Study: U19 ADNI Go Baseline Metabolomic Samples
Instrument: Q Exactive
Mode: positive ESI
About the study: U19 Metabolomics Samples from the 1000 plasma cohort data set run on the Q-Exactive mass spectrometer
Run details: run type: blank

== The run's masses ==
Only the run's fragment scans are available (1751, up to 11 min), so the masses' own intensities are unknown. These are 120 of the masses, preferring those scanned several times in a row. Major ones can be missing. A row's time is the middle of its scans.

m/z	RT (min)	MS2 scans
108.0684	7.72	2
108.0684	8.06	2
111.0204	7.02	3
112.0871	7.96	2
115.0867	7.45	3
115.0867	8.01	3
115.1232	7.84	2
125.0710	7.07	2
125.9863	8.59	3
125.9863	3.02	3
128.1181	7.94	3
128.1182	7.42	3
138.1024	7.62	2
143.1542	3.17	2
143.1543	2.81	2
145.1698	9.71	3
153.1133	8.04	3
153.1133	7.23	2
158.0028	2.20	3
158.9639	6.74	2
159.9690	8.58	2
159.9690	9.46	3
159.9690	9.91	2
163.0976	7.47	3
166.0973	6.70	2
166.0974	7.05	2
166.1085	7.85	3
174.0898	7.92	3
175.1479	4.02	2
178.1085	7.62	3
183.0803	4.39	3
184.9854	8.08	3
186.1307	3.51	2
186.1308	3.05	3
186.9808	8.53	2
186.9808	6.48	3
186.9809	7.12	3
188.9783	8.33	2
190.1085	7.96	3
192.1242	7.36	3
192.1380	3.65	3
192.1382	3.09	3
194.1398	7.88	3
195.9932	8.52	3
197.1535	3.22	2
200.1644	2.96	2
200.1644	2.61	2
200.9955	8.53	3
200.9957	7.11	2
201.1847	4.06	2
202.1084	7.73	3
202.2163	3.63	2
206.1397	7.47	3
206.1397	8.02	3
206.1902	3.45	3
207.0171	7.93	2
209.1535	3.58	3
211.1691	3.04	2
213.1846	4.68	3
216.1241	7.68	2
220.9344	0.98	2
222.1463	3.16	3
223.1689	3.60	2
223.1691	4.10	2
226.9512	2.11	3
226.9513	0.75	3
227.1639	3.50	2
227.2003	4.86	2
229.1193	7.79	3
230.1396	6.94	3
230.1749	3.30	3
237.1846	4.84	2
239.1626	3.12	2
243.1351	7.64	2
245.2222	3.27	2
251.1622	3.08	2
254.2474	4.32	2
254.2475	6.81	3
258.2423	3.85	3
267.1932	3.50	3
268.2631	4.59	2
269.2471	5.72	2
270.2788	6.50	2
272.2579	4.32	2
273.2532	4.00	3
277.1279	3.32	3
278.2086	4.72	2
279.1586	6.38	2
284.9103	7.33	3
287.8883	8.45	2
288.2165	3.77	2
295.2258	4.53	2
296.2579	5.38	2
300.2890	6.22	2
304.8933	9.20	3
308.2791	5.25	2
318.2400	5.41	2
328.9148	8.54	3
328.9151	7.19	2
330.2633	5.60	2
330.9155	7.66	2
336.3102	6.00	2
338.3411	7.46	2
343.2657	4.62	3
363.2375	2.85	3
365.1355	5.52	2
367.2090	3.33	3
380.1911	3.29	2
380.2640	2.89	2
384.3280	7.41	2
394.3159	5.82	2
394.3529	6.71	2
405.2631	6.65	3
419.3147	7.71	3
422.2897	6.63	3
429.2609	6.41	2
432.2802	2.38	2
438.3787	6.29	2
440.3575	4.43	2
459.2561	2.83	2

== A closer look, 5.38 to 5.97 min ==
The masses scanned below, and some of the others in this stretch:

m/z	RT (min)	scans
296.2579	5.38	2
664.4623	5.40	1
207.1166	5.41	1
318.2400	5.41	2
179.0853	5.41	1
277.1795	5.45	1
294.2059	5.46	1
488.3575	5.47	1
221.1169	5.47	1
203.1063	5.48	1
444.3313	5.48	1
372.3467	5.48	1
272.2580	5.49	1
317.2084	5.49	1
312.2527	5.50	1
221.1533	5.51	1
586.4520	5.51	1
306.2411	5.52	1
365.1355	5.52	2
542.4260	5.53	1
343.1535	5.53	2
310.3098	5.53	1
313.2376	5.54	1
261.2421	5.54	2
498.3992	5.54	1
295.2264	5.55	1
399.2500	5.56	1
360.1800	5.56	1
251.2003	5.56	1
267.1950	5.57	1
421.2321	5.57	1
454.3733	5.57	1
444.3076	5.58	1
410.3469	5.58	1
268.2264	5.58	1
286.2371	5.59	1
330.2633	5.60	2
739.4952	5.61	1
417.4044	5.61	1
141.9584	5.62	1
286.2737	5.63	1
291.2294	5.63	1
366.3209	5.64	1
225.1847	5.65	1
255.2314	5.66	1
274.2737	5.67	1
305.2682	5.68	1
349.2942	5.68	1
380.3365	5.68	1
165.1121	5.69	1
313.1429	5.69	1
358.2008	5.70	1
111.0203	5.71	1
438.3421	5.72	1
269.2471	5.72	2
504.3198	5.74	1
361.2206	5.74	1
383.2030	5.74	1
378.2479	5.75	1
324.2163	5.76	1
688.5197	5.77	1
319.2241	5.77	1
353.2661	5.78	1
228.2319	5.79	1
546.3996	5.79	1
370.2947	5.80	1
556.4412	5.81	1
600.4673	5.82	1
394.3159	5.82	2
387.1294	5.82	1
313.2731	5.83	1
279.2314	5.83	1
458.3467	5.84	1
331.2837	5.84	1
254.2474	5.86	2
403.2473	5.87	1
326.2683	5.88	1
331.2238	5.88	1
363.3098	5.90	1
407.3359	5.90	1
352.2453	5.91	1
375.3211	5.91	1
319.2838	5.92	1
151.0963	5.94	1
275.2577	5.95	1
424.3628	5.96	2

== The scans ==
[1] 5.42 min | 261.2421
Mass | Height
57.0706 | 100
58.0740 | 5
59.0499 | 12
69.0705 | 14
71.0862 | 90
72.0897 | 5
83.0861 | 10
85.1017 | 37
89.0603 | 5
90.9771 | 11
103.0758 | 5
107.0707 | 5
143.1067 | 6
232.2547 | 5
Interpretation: C15H33O3+; most likely C15H32O3 as [M+H]+. No structure assigned. (p = 0.97).
Fragment ions:
57.0706 C4H9+
59.0499 C3H7O+
69.0705 C5H9+
71.0862 C5H11+
83.0861 C6H11+
85.1017 C6H13+
103.0758 C5H11O2+
107.0707 C4H11O3+
143.1067 C8H15O2+

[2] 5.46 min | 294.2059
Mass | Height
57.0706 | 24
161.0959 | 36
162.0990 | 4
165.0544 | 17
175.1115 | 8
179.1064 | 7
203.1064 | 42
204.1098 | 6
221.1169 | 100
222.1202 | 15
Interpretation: The ion is C17H28NO3+. (p = 1.00). Likely class: Benzene and substituted derivatives.
Fragment ions:
57.0706 C4H9+
161.0959 C11H13O+
165.0544 C9H9O3+
175.1115 C12H15O+
179.1064 C11H15O2+
221.1169 C13H17O3+ (C4H11N lost)

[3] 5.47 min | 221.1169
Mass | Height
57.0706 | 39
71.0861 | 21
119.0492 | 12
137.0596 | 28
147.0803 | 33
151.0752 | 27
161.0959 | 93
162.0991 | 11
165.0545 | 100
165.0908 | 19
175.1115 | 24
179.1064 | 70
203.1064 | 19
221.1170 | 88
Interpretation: The ion is C13H17O3+. (p = 1.00).
Fragment ions:
57.0706 C4H9+
71.0861 C5H11+
119.0492 C8H7O+
137.0596 C8H9O2+ (C5H8O lost)
147.0803 C10H11O+ (C3H6O2 lost)
151.0752 C9H11O2+ (C4H6O lost)
161.0959 C11H13O+ (C2H4O2 lost)
165.0545 C9H9O3+ (C4H8 lost)
165.0908 C10H13O2+ (C3H4O lost)
175.1115 C12H15O+ (CH2O2 lost)
179.1064 C11H15O2+ (C2H2O lost)
203.1064 C13H15O2+ (H2O lost)
221.1170 C13H17O3+ precursor

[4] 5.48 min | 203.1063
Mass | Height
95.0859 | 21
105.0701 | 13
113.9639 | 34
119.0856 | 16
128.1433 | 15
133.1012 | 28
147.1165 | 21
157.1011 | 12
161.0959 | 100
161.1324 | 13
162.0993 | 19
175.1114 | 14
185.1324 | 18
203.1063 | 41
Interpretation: The ion is C13H15O2+. (p = 0.99).
Fragment ions:
95.0859 C7H11+
105.0701 C8H9+ (C5H6O2 lost)
119.0856 C9H11+ (C4H4O2 lost)
133.1012 C10H13+ (C3H2O2 lost)
147.1165 C11H15+ (C2O2 lost)
157.1011 C12H13+ (CH2O2 lost)
161.0959 C11H13O+ (C2H2O lost)
175.1114 C12H15O+ (CO lost)
203.1063 C13H15O2+ precursor

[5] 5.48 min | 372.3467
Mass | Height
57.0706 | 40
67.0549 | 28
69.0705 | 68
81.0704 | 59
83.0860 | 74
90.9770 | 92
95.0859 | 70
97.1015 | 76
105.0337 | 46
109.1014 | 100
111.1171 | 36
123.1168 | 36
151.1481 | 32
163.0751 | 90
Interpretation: C22H46NO3+; most likely C22H42O3 as [M+NH4]+. No structure assigned. (p = 0.92).
Fragment ions:
57.0706 C4H9+
67.0549 C5H7+
69.0705 C5H9+
81.0704 C6H9+
83.0860 C6H11+
95.0859 C7H11+
97.1015 C7H13+
109.1014 C8H13+
111.1171 C8H15+
123.1168 C9H15+
151.1481 C11H19+

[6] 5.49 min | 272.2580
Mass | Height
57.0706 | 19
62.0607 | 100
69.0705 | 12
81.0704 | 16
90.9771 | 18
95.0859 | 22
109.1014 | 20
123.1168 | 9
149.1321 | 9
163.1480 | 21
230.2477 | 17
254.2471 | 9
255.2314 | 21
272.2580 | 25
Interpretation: Fragments are those of a N-acylethanolamine. Mass fits NAE 14:0, C16H33NO2, as [M+H]+.
Fragment ions:
57.0706 C4H9+
62.0607 C2H8NO+
69.0705 C5H9+
81.0704 C6H9+
95.0859 C7H11+
109.1014 C8H13+
123.1168 C9H15+
149.1321 C11H17+
230.2477 C14H32NO+ (C2H2O lost)
255.2314 C16H31O2+ (NH3 lost)
272.2580 C16H34NO2+ precursor

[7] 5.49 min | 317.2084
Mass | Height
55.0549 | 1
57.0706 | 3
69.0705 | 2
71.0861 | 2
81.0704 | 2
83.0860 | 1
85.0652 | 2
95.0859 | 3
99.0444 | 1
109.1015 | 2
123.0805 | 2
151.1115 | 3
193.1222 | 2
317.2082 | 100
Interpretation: The ion is C18H30NaO3+. Another ion of the same compound would help confirm this. (p = 0.97).
Fragment ions:
55.0549 C4H7+
57.0706 C4H9+
69.0705 C5H9+
71.0861 C5H11+
81.0704 C6H9+
83.0860 C6H11+
85.0652 C5H9O+
95.0859 C7H11+
99.0444 C5H7O2+
109.1015 C8H13+
123.0805 C8H11O+
151.1115 C10H15O+
193.1222 C12H17O2+
317.2082 C18H30NaO3+ precursor

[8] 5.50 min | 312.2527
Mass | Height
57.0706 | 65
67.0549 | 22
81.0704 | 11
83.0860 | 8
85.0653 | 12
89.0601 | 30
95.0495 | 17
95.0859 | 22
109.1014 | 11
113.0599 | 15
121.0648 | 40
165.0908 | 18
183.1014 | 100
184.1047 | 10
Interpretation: [M+NH4]+ of C18H30O3; best candidate, uncertain: NP-40, CC(C)(C)CC(C)(C)c1ccc(OCCOCCO)cc1. (p = 0.51).
Ranked candidates for C18H30O3 [M+NH4]+:
0.51 NP-40, CC(C)(C)CC(C)(C)c1ccc(OCCOCCO)cc1
0.04 2-[2-[2-(2,4,4-trimethylpentan-2-yl)phenoxy]ethoxy]ethanol, CC(C)(C)CC(C)(C)c1ccccc1OCCOCCO
0.45 something else
Fragment ions:
57.0706 C4H9+
67.0549 C5H7+
81.0704 C6H9+
83.0860 C6H11+
85.0653 C5H9O+
95.0495 C6H7O+
95.0859 C7H11+
109.1014 C8H13+
113.0599 C6H9O2+
121.0648 C8H9O+
165.0908 C10H13O2+
183.1014 C10H15O3+

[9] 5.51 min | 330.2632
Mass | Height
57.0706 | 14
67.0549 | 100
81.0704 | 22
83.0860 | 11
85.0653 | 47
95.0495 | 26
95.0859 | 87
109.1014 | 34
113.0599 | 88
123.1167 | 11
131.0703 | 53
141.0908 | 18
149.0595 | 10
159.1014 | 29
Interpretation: C18H36NO4+; most likely C18H32O4 as [M+NH4]+. No structure assigned. (p = 0.93).
Fragment ions:
57.0706 C4H9+
67.0549 C5H7+
81.0704 C6H9+
83.0860 C6H11+
85.0653 C5H9O+
95.0495 C6H7O+
95.0859 C7H11+
109.1014 C8H13+
113.0599 C6H9O2+
123.1167 C9H15+
131.0703 C6H11O3+
141.0908 C8H13O2+
149.0595 C9H9O2+
159.1014 C8H15O3+

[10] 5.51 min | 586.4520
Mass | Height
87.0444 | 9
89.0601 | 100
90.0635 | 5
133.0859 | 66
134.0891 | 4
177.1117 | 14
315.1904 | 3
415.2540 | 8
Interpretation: C29H64NO10+; most likely C29H60O10 as [M+NH4]+. No structure assigned. (p = 0.95).
Ranked candidates for C29H60O10 [M+NH4]+:
0.17 CCCCCCCCCCCOCCOCCOCCOCCOCCOCCOCCOCCOCCO
0.05 CCCCCCCCCC(C)OCCOCCOCCOCCOCCOCCOCCOCCOCCO (in silico)
0.78 something else
Fragment ions:
87.0444 C4H7O2+
89.0601 C4H9O2+
133.0859 C6H13O3+
177.1117 C8H17O4+
415.2540 C18H39O10+

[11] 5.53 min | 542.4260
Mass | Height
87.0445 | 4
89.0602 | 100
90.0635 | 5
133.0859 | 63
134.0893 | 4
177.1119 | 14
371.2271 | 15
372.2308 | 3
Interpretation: C27H60NO9+; most likely C27H56O9 as [M+NH4]+. No structure assigned. (p = 0.98). Likely class: Organooxygen compounds.
Ranked candidates for C27H56O9 [M+NH4]+:
0.18 CCCCCCCCCCCOCCOCCOCCOCCOCCOCCOCCOCCO
0.10 CCCCCCCCCC(C)OCCOCCOCCOCCOCCOCCOCCOCCO (in silico)
0.04 CCCCCCCCC(CC)OCCOCCOCCOCCOCCOCCOCCOCCO (in silico)
0.68 something else
Fragment ions:
89.0602 C4H9O2+
133.0859 C6H13O3+
177.1119 C8H17O4+

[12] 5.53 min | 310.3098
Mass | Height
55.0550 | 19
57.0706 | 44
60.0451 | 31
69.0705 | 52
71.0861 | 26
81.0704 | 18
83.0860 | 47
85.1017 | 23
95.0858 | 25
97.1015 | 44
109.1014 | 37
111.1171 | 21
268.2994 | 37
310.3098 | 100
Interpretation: The ion is C20H40NO+. (p = 1.00).
Fragment ions:
55.0550 C4H7+
57.0706 C4H9+
60.0451 C2H6NO+
69.0705 C5H9+
71.0861 C5H11+
81.0704 C6H9+
83.0860 C6H11+
85.1017 C6H13+
95.0858 C7H11+
97.1015 C7H13+
109.1014 C8H13+
111.1171 C8H15+
310.3098 C20H40NO+ precursor

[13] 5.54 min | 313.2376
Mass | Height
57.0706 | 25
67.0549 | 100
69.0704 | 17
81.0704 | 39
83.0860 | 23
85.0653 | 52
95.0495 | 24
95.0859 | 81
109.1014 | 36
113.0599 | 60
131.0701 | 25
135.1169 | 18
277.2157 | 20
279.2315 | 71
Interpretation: Comes out with scan 9, and the two masses fit one molecule, C18H32O4, as [M+NH4]+ there and [M+H]+ here. So this ion is probably C18H33O4+.
Fragment ions:
57.0706 C4H9+
67.0549 C5H7+
69.0704 C5H9+
81.0704 C6H9+
83.0860 C6H11+
85.0653 C5H9O+
95.0495 C6H7O+
95.0859 C7H11+
109.1014 C8H13+
113.0599 C6H9O2+
131.0701 C6H11O3+
135.1169 C10H15+

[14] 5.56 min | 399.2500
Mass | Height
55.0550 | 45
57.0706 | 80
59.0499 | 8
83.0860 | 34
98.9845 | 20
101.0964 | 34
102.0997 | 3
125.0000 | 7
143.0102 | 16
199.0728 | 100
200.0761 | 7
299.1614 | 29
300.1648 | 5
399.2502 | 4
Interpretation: C18H39O7P, seen as [M+H]+; assigned to Tri(butoxyethyl)phosphate, CCCCOCCOP(=O)(OCCOCCCC)OCCOCCCC. (p = 0.97). Likely class: Organic phosphoric acids and derivatives.
Ranked candidates for C18H39O7P [M+H]+:
0.97 Tri(butoxyethyl)phosphate, CCCCOCCOP(=O)(OCCOCCCC)OCCOCCCC
0.03 something else
Fragment ions:
55.0550 C4H7+
57.0706 C4H9+
59.0499 C3H7O+
83.0860 C6H11+
98.9845 H4O4P+
101.0964 C6H13O+
125.0000 C2H6O4P+
143.0102 C2H8O5P+
199.0728 C6H16O5P+
299.1614 C12H28O6P+
399.2502 C18H40O7P+ precursor

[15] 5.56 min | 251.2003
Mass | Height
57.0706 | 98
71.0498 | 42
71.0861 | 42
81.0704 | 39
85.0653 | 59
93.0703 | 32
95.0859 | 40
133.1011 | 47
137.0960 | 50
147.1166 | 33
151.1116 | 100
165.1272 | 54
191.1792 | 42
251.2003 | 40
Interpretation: The ion is C16H27O2+. (p = 1.00).
Fragment ions:
57.0706 C4H9+
71.0498 C4H7O+
71.0861 C5H11+
81.0704 C6H9+
85.0653 C5H9O+
93.0703 C7H9+
95.0859 C7H11+
133.1011 C10H13+
137.0960 C9H13O+
147.1166 C11H15+
151.1116 C10H15O+
165.1272 C11H17O+ (C5H10O lost)
191.1792 C14H23+ (C2H4O2 lost)
251.2003 C16H27O2+ precursor

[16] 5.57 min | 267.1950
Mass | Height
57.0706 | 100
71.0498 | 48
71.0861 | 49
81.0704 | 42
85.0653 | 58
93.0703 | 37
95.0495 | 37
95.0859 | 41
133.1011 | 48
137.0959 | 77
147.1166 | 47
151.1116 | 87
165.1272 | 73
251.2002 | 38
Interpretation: The ion is C16H27O3+. (p = 1.00).
Fragment ions:
57.0706 C4H9+
71.0498 C4H7O+
71.0861 C5H11+
81.0704 C6H9+
85.0653 C5H9O+
93.0703 C7H9+
95.0495 C6H7O+
95.0859 C7H11+
133.1011 C10H13+
137.0959 C9H13O+
147.1166 C11H15+
151.1116 C10H15O+
165.1272 C11H17O+

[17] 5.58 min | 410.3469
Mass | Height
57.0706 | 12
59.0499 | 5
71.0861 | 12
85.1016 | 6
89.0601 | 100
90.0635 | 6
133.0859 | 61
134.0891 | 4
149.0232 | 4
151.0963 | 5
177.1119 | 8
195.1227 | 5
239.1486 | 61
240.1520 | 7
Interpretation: C21H48NO6+; most likely C21H44O6 as [M+NH4]+. No structure assigned. (p = 0.97). Likely class: Organooxygen compounds.
Ranked candidates for C21H44O6 [M+NH4]+:
0.43 2-[2-[2-[2-(2-undecoxyethoxy)ethoxy]ethoxy]ethoxy]ethanol, CCCCCCCCCCCOCCOCCOCCOCCOCCO
0.19 CCCCCCCCCC(C)OCCOCCOCCOCCOCCO
0.06 CCCCCCCCC(CC)OCCOCCOCCOCCOCCO
0.32 something else
Fragment ions:
57.0706 C4H9+
59.0499 C3H7O+
71.0861 C5H11+
85.1016 C6H13+
151.0963 C6H15O4+
195.1227 C8H19O5+
239.1486 C10H23O6+

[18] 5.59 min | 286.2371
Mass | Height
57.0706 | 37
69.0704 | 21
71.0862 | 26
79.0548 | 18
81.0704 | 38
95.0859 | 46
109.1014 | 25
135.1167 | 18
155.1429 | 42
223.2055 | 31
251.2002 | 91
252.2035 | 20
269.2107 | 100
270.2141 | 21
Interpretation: C16H32NO3+; most likely C16H28O3 as [M+NH4]+. No structure assigned. (p = 0.94).
Fragment ions:
57.0706 C4H9+
69.0704 C5H9+
71.0862 C5H11+
79.0548 C6H7+
81.0704 C6H9+
95.0859 C7H11+
109.1014 C8H13+
135.1167 C10H15+
155.1429 C10H19O+
223.2055 C15H27O+ (CH5NO2 lost)
251.2002 C16H27O2+ (H2O + NH3 lost)
269.2107 C16H29O3+ (NH3 lost)

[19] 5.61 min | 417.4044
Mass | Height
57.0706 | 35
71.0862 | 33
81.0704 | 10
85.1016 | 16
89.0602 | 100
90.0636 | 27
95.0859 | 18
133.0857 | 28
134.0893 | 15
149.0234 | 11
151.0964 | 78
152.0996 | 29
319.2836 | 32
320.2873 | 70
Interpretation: By mass alone: 133.0857 C6H13O3+, 95.0859 C7H11+, 89.0602 C4H9O2+, 85.1016 C6H13+, 81.0704 C6H9+. Commonly read as 133.0857 (polyethylene glycol unit), 89.0602 (polyethylene glycol unit), though other structures fit. No formula scored well. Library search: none.

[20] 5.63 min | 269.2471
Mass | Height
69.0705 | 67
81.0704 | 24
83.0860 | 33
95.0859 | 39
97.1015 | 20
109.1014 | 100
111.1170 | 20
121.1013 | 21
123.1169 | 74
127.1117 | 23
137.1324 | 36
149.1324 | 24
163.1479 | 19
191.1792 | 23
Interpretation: The ion is C17H33O2+. (p = 1.00).
Fragment ions:
69.0705 C5H9+
81.0704 C6H9+
83.0860 C6H11+
95.0859 C7H11+
97.1015 C7H13+
109.1014 C8H13+
111.1170 C8H15+
121.1013 C9H13+
123.1169 C9H15+
127.1117 C8H15O+
137.1324 C10H17+
191.1792 C14H23+

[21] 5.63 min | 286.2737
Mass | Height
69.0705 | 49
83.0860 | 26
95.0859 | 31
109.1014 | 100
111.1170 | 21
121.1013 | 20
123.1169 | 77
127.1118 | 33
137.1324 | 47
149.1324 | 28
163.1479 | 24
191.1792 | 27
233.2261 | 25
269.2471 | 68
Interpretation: C17H36NO2+; most likely C17H32O2 as [M+NH4]+. No structure assigned. (p = 0.96).
Fragment ions:
69.0705 C5H9+
83.0860 C6H11+
95.0859 C7H11+
109.1014 C8H13+
111.1170 C8H15+
121.1013 C9H13+
123.1169 C9H15+
127.1118 C8H15O+
137.1324 C10H17+
149.1324 C11H17+
191.1792 C14H23+
233.2261 C17H29+ (2 H2O + NH3 lost)
269.2471 C17H33O2+ (NH3 lost)

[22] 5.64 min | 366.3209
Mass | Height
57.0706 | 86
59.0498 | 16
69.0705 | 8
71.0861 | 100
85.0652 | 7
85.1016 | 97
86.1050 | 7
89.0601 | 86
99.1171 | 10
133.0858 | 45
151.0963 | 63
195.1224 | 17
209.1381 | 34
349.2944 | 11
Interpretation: C19H44NO5+; most likely C19H40O5 as [M+NH4]+. No structure assigned. (p = 0.96).
Fragment ions:
57.0706 C4H9+
59.0498 C3H7O+
69.0705 C5H9+
71.0861 C5H11+
85.0652 C5H9O+
85.1016 C6H13+
99.1171 C7H15+
151.0963 C6H15O4+
195.1224 C8H19O5+
209.1381 C9H21O5+

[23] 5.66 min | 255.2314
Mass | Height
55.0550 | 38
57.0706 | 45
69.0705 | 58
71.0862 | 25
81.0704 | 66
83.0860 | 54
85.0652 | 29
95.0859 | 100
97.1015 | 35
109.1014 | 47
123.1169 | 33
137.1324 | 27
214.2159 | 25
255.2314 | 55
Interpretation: The ion is C16H31O2+. (p = 1.00). Likely class: Fatty Acyls.
Fragment ions:
55.0550 C4H7+
57.0706 C4H9+
69.0705 C5H9+
71.0862 C5H11+
81.0704 C6H9+
83.0860 C6H11+
85.0652 C5H9O+
95.0859 C7H11+
97.1015 C7H13+
109.1014 C8H13+
123.1169 C9H15+
137.1324 C10H17+
255.2314 C16H31O2+ precursor

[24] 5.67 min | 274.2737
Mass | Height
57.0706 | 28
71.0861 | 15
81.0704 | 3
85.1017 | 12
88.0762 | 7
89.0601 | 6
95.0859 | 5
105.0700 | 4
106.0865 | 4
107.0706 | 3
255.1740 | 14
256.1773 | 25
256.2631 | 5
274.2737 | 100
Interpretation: The ion is C16H36NO2+. (p = 0.99).
Fragment ions:
57.0706 C4H9+
71.0861 C5H11+
81.0704 C6H9+
85.1017 C6H13+
95.0859 C7H11+
256.2631 C16H34NO+ (H2O lost)
274.2737 C16H36NO2+ precursor

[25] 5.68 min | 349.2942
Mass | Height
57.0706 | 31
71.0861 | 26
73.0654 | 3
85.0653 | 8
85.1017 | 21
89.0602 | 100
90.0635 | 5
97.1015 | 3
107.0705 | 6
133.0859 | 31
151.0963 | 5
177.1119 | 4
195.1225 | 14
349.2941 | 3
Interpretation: Elutes with scan 22, and the two masses fit one molecule, C19H40O5, as [M+NH4]+ there and [M+H]+ here. Likely 2-[2-[2-(2-undecoxyethoxy)ethoxy]ethoxy]ethanol, CCCCCCCCCCCOCCOCCOCCOCCO or a close isomer (C19H40O5, [M+H]+). (p = 0.71). Likely class: Organooxygen compounds.
Fragment ions:
57.0706 C4H9+
71.0861 C5H11+
85.0653 C5H9O+
85.1017 C6H13+
107.0705 C4H11O3+
151.0963 C6H15O4+
195.1225 C8H19O5+
349.2941 C19H41O5+ precursor

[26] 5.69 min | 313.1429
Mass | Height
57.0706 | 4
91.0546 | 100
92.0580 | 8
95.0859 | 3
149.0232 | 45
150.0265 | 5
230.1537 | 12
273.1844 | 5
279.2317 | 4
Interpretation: Benzyl butyl phthalate, CCCCOC(=O)c1ccccc1C(=O)OCc1ccccc1 or a close isomer (C19H20O4, [M+H]+). (p = 0.91). Likely class: Benzene and substituted derivatives.
Fragment ions:
57.0706 C4H9+
91.0546 C7H7+
149.0232 C8H5O3+

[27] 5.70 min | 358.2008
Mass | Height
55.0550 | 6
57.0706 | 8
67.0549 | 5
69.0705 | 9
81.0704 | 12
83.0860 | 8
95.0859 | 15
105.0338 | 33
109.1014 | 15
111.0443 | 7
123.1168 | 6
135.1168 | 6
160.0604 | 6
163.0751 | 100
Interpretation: The ion is C21H28NO4+. (p = 0.98).
Fragment ions:
55.0550 C4H7+
57.0706 C4H9+
67.0549 C5H7+
69.0705 C5H9+
81.0704 C6H9+
83.0860 C6H11+
95.0859 C7H11+
105.0338 C7H5O+
109.1014 C8H13+
111.0443 C6H7O2+
123.1168 C9H15+
135.1168 C10H15+
160.0604 C6H10NO4+
163.0751 C10H11O2+

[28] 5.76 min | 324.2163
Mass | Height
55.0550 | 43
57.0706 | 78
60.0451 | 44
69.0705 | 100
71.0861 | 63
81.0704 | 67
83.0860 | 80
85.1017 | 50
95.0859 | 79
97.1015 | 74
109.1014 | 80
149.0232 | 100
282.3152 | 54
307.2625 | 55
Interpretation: The ion is C18H30NO4+. (p = 0.98).
Fragment ions:
55.0550 C4H7+
57.0706 C4H9+
69.0705 C5H9+
71.0861 C5H11+
81.0704 C6H9+
83.0860 C6H11+
85.1017 C6H13+
95.0859 C7H11+
97.1015 C7H13+
109.1014 C8H13+
149.0232 C8H5O3+

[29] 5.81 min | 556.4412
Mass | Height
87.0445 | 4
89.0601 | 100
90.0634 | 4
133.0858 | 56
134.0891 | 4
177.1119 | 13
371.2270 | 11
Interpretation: Likely Octaethylene glycol monododecyl ether, CCCCCCCCCCCCOCCOCCOCCOCCOCCOCCOCCOCCO or a close isomer (C28H58O9, [M+NH4]+). (p = 0.74). Likely class: Organooxygen compounds.
Fragment ions:
87.0445 C4H7O2+
89.0601 C4H9O2+
133.0858 C6H13O3+
177.1119 C8H17O4+

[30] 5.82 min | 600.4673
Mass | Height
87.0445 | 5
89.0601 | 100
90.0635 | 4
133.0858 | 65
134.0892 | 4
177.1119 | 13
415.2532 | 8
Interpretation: Likely Polidocanol, CCCCCCCCCCCCOCCOCCOCCOCCOCCOCCOCCOCCOCCO or a close isomer (C30H62O10, [M+NH4]+). (p = 0.86). Likely class: Organooxygen compounds.
Fragment ions:
87.0445 C4H7O2+
89.0601 C4H9O2+
133.0858 C6H13O3+
177.1119 C8H17O4+

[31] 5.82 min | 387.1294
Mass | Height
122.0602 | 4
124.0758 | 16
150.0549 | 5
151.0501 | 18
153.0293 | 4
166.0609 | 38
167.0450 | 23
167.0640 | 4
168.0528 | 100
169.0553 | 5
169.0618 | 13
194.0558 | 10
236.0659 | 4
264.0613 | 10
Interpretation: Tentatively COc1ccc(N=NC(C(C)=O)C(=O)Nc2ccccc2OC)c([N+](=O)[O-])c1 or a related isomer (C18H18N4O6, [M+H]+). (p = 0.52).
Ranked candidates for C18H18N4O6 [M+H]+:
0.33 COc1ccc(N=NC(C(C)=O)C(=O)Nc2ccccc2OC)c([N+](=O)[O-])c1
0.23 COc1cc([N+](=O)[O-])ccc1N=NC(C(C)=O)C(=O)Nc1ccccc1OC
0.44 something else
Fragment ions:
122.0602 C7H8NO+
124.0758 C7H10NO+
150.0549 C8H8NO2+
151.0501 C7H7N2O2+
153.0293 C6H5N2O3+
166.0609 C7H8N3O2+
167.0450 C7H7N2O3+
168.0528 C7H8N2O3+•
169.0618 C7H9N2O3+
194.0558 C8H8N3O3+
264.0613 C11H10N3O5+

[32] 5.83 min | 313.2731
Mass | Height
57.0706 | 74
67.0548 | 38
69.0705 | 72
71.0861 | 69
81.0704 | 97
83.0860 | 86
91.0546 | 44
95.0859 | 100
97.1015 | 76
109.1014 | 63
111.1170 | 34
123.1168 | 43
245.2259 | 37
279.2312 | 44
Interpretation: The ion is C19H37O3+. (p = 1.00). Likely class: Fatty Acyls.
Fragment ions:
57.0706 C4H9+
67.0548 C5H7+
69.0705 C5H9+
71.0861 C5H11+
81.0704 C6H9+
83.0860 C6H11+
91.0546 C7H7+
95.0859 C7H11+
97.1015 C7H13+
109.1014 C8H13+
111.1170 C8H15+
123.1168 C9H15+
245.2259 C18H29+

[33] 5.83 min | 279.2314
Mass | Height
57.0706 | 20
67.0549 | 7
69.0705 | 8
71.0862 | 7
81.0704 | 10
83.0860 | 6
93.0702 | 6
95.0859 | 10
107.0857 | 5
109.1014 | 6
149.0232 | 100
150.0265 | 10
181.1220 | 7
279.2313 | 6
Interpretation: The ion is C18H31O2+. Much of the strong signal is not assigned to this ion.

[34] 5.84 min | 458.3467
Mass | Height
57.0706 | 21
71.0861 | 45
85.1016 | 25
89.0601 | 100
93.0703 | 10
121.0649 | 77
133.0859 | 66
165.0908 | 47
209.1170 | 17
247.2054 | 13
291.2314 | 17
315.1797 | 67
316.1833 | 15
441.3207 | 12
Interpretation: Tentatively CCCCCCC(C)(C)c1ccc(OCCOCCOCCOCCOCCO)cc1 or a related isomer (C25H44O6, [M+NH4]+). (p = 0.51).
Ranked candidates for C25H44O6 [M+NH4]+:
0.20 CCCCCCC(C)(C)c1ccc(OCCOCCOCCOCCOCCO)cc1
0.12 CCCCCCCCCc1ccc(OCCOCCOCCOCCOCCO)cc1
0.68 something else
Fragment ions:
57.0706 C4H9+
71.0861 C5H11+
85.1016 C6H13+
93.0703 C7H9+
121.0649 C8H9O+
165.0908 C10H13O2+
209.1170 C12H17O3+
247.2054 C17H27O+
441.3207 C25H45O6+ (NH3 lost)

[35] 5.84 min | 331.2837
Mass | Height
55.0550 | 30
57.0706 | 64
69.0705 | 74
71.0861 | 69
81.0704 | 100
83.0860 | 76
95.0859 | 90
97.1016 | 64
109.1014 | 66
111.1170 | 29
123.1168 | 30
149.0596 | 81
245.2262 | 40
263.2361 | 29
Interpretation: C19H39O4+; most likely C19H38O4 as [M+H]+. No structure assigned. (p = 0.99).
Fragment ions:
55.0550 C4H7+
57.0706 C4H9+
69.0705 C5H9+
71.0861 C5H11+
81.0704 C6H9+
83.0860 C6H11+
95.0859 C7H11+
97.1016 C7H13+
109.1014 C8H13+
111.1170 C8H15+
123.1168 C9H15+
245.2262 C18H29+

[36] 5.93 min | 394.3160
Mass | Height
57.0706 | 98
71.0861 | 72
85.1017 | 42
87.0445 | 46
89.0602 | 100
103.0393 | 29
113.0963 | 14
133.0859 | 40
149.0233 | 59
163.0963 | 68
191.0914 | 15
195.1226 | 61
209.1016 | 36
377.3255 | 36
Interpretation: C20H44NO6+; most likely C20H40O6 as [M+NH4]+. No structure assigned. (p = 0.94).
Ranked candidates for C20H40O6 [M+NH4]+:
0.10 CCCCCCCCCCCCOC(=O)COCCOCCOCCO (in silico)
0.04 2-[2-[2-(2-dodecoxyethoxy)ethoxy]ethoxy]acetic acid, CCCCCCCCCCCCOCCOCCOCCOCC(=O)O
0.86 something else
Fragment ions:
57.0706 C4H9+
71.0861 C5H11+
85.1017 C6H13+
87.0445 C4H7O2+
89.0602 C4H9O2+
103.0393 C4H7O3+
113.0963 C7H13O+
133.0859 C6H13O3+
163.0963 C7H15O4+
191.0914 C8H15O5+
195.1226 C8H19O5+
209.1016 C8H17O6+

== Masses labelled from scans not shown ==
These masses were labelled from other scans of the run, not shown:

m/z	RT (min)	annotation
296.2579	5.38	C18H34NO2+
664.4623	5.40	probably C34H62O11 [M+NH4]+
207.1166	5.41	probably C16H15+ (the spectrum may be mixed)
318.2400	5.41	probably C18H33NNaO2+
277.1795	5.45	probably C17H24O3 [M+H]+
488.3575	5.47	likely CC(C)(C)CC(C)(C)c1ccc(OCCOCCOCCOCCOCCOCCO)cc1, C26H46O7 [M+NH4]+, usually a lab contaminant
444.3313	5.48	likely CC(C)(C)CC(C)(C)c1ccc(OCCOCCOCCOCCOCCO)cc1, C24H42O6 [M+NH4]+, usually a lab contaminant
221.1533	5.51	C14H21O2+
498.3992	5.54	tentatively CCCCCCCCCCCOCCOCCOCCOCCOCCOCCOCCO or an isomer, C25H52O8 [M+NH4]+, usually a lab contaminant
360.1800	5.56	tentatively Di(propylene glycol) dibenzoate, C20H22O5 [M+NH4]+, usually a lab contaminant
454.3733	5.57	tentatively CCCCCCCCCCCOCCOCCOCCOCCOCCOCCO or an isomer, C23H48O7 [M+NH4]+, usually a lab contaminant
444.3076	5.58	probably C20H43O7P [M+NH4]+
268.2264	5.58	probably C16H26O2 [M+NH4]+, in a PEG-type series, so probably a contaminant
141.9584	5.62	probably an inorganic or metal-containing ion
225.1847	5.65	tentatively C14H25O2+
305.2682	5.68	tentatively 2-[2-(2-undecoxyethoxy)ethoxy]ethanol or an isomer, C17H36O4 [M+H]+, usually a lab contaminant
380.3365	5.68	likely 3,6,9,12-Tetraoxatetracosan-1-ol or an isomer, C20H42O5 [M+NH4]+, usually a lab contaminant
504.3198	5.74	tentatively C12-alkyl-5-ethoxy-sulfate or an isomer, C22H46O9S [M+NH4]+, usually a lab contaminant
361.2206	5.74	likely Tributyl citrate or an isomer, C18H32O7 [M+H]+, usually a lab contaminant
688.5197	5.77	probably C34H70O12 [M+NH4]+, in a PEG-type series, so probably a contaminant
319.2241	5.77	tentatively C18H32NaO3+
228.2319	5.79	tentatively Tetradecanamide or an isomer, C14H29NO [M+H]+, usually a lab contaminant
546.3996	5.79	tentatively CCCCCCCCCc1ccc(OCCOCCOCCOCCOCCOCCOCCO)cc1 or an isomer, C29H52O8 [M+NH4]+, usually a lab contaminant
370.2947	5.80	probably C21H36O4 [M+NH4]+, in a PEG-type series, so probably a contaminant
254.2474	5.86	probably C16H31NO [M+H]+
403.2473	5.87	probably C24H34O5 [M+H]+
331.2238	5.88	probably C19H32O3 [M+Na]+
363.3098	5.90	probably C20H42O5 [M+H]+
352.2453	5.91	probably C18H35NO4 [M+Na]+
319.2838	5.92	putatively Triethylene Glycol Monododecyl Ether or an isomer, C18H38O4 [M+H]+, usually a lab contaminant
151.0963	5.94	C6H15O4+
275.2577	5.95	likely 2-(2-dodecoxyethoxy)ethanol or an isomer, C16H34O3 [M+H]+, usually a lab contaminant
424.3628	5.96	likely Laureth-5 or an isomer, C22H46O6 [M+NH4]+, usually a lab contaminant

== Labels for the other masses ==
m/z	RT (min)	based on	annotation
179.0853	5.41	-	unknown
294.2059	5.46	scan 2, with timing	probably [M+NH4]+ of the molecule that gives 277.1795 (C17H24O3)
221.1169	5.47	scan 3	C13H17O3+
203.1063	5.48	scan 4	C13H15O2+
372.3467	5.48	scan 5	probably C22H42O3 [M+NH4]+
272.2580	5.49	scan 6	NAE 14:0, C16H33NO2 [M+H]+
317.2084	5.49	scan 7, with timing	probably [M+Na]+ of the molecule that gives 312.2527 (tentatively NP-40), usually a lab contaminant
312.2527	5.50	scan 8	tentatively NP-40, C18H30O3 [M+NH4]+, usually a lab contaminant
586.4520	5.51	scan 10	probably C29H60O10 [M+NH4]+, in a PEG-type series, so probably a contaminant
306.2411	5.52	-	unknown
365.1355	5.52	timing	probably [M+Na]+ of the molecule that gives 360.1800 (tentatively Di(propylene glycol) dibenzoate), usually a lab contaminant
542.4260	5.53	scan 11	probably C27H56O9 [M+NH4]+, in a PEG-type series, so probably a contaminant
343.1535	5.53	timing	probably [M+H]+ of the molecule that gives 360.1800 (tentatively Di(propylene glycol) dibenzoate), usually a lab contaminant
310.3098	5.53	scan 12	C20H40NO+
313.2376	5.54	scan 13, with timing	probably [M+H]+ of the molecule that gives 330.2633 (C18H32O4)
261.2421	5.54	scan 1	probably C15H32O3 [M+H]+
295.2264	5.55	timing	probably [M+H]+ of the molecule that gives 312.2527 (tentatively NP-40), usually a lab contaminant
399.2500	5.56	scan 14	Tri(butoxyethyl)phosphate, C18H39O7P [M+H]+, usually a lab contaminant
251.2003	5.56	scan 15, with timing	probably [M+H-H2O]+ of the molecule that gives 286.2371 (C16H28O3)
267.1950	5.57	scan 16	C16H27O3+
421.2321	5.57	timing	probably [M+Na]+ of the molecule that gives 399.2500 (Tri(butoxyethyl)phosphate), usually a lab contaminant
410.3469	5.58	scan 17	probably C21H44O6 [M+NH4]+, in a PEG-type series, so probably a contaminant
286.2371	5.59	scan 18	probably C16H28O3 [M+NH4]+
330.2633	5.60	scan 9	probably C18H32O4 [M+NH4]+
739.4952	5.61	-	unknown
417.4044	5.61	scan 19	unknown
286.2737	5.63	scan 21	probably C17H32O2 [M+NH4]+
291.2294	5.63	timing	probably [M+Na]+ of the molecule that gives 286.2737 (C17H32O2)
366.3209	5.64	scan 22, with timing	probably [M+NH4]+ of the molecule that gives 349.2942 (C19H40O5), usually a lab contaminant
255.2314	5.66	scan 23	C16H31O2+
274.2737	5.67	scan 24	C16H36NO2+
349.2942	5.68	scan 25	likely 2-[2-[2-(2-undecoxyethoxy)ethoxy]ethoxy]ethanol or an isomer, C19H40O5 [M+H]+, usually a lab contaminant
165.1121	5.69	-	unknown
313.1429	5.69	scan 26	Benzyl butyl phthalate or an isomer, C19H20O4 [M+H]+, usually a lab contaminant
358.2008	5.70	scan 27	C21H28NO4+
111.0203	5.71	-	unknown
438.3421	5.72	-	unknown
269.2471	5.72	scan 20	C17H33O2+
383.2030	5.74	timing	probably [M+Na]+ of the molecule that gives 361.2206 (likely Tributyl citrate or an isomer), usually a lab contaminant
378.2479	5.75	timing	probably [M+NH4]+ of the molecule that gives 361.2206 (likely Tributyl citrate or an isomer), usually a lab contaminant
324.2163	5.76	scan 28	C18H30NO4+
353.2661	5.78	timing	probably [M+Na]+ of the molecule that gives 331.2837 (C19H38O4)
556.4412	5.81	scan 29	likely Octaethylene glycol monododecyl ether or an isomer, C28H58O9 [M+NH4]+, usually a lab contaminant
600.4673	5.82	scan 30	likely Polidocanol or an isomer, C30H62O10 [M+NH4]+, usually a lab contaminant
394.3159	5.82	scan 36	probably C20H40O6 [M+NH4]+
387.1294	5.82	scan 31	tentatively COc1ccc(N=NC(C(C)=O)C(=O)Nc2ccccc2OC)c([N+](=O)[O-])c1 or an isomer, C18H18N4O6 [M+H]+, usually a lab contaminant
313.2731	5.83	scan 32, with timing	probably [M+H-H2O]+ of the molecule that gives 331.2837 (C19H38O4)
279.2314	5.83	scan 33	probably C18H31O2+ (the spectrum may be mixed)
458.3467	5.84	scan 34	tentatively CCCCCCC(C)(C)c1ccc(OCCOCCOCCOCCOCCO)cc1 or an isomer, C25H44O6 [M+NH4]+, usually a lab contaminant
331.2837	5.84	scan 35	probably C19H38O4 [M+H]+
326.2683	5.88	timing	probably [M+NH4]+ of the molecule that gives 331.2238 (C19H32O3)
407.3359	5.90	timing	probably [M+H]+ of the molecule that gives 424.3628 (likely Laureth-5 or an isomer), usually a lab contaminant
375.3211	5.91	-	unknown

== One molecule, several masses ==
- At 5.45 min, 2 masses probably come from one molecule, C17H24O3: 277.1795 [M+H]+ and 294.2059 [M+NH4]+.
- At 5.50 min, 3 masses probably come from one molecule, tentatively NP-40 (C18H30O3), usually a lab contaminant: 312.2527 [M+NH4]+, 295.2264 [M+H]+ and 317.2084 [M+Na]+.
- At 5.56 min, 2 masses probably come from one molecule, Tri(butoxyethyl)phosphate (C18H39O7P), usually a lab contaminant: 399.2500 [M+H]+ and 421.2321 [M+Na]+.
- At 5.56 min, 3 masses probably come from one molecule, tentatively Di(propylene glycol) dibenzoate (C20H22O5), usually a lab contaminant: 360.1800 [M+NH4]+, 343.1535 [M+H]+ and 365.1355 [M+Na]+.
- At 5.59 min, 2 masses probably come from one molecule, C16H28O3: 286.2371 [M+NH4]+ and 251.2003 [M+H-H2O]+.
- At 5.60 min, 2 masses probably come from one molecule, C18H32O4: 330.2633 [M+NH4]+ and 313.2376 [M+H]+.
- At 5.63 min, 2 masses probably come from one molecule, C17H32O2: 286.2737 [M+NH4]+ and 291.2294 [M+Na]+.
- At 5.68 min, 2 masses probably come from one molecule, likely 2-[2-[2-(2-undecoxyethoxy)ethoxy]ethoxy]ethanol or an isomer (C19H40O5), usually a lab contaminant: 349.2942 [M+H]+ and 366.3209 [M+NH4]+.
- At 5.74 min, 3 masses probably come from one molecule, likely Tributyl citrate or an isomer (C18H32O7), usually a lab contaminant: 361.2206 [M+H]+, 383.2030 [M+Na]+ and 378.2479 [M+NH4]+.
- At 5.84 min, 3 masses probably come from one molecule, C19H38O4: 331.2837 [M+H]+, 353.2661 [M+Na]+ and 313.2731 [M+H-H2O]+.
- At 5.88 min, 2 masses probably come from one molecule, C19H32O3: 331.2238 [M+Na]+ and 326.2683 [M+NH4]+.
- At 5.96 min, 2 masses probably come from one molecule, likely Laureth-5 or an isomer (C22H46O6), usually a lab contaminant: 424.3628 [M+NH4]+ and 407.3359 [M+H]+.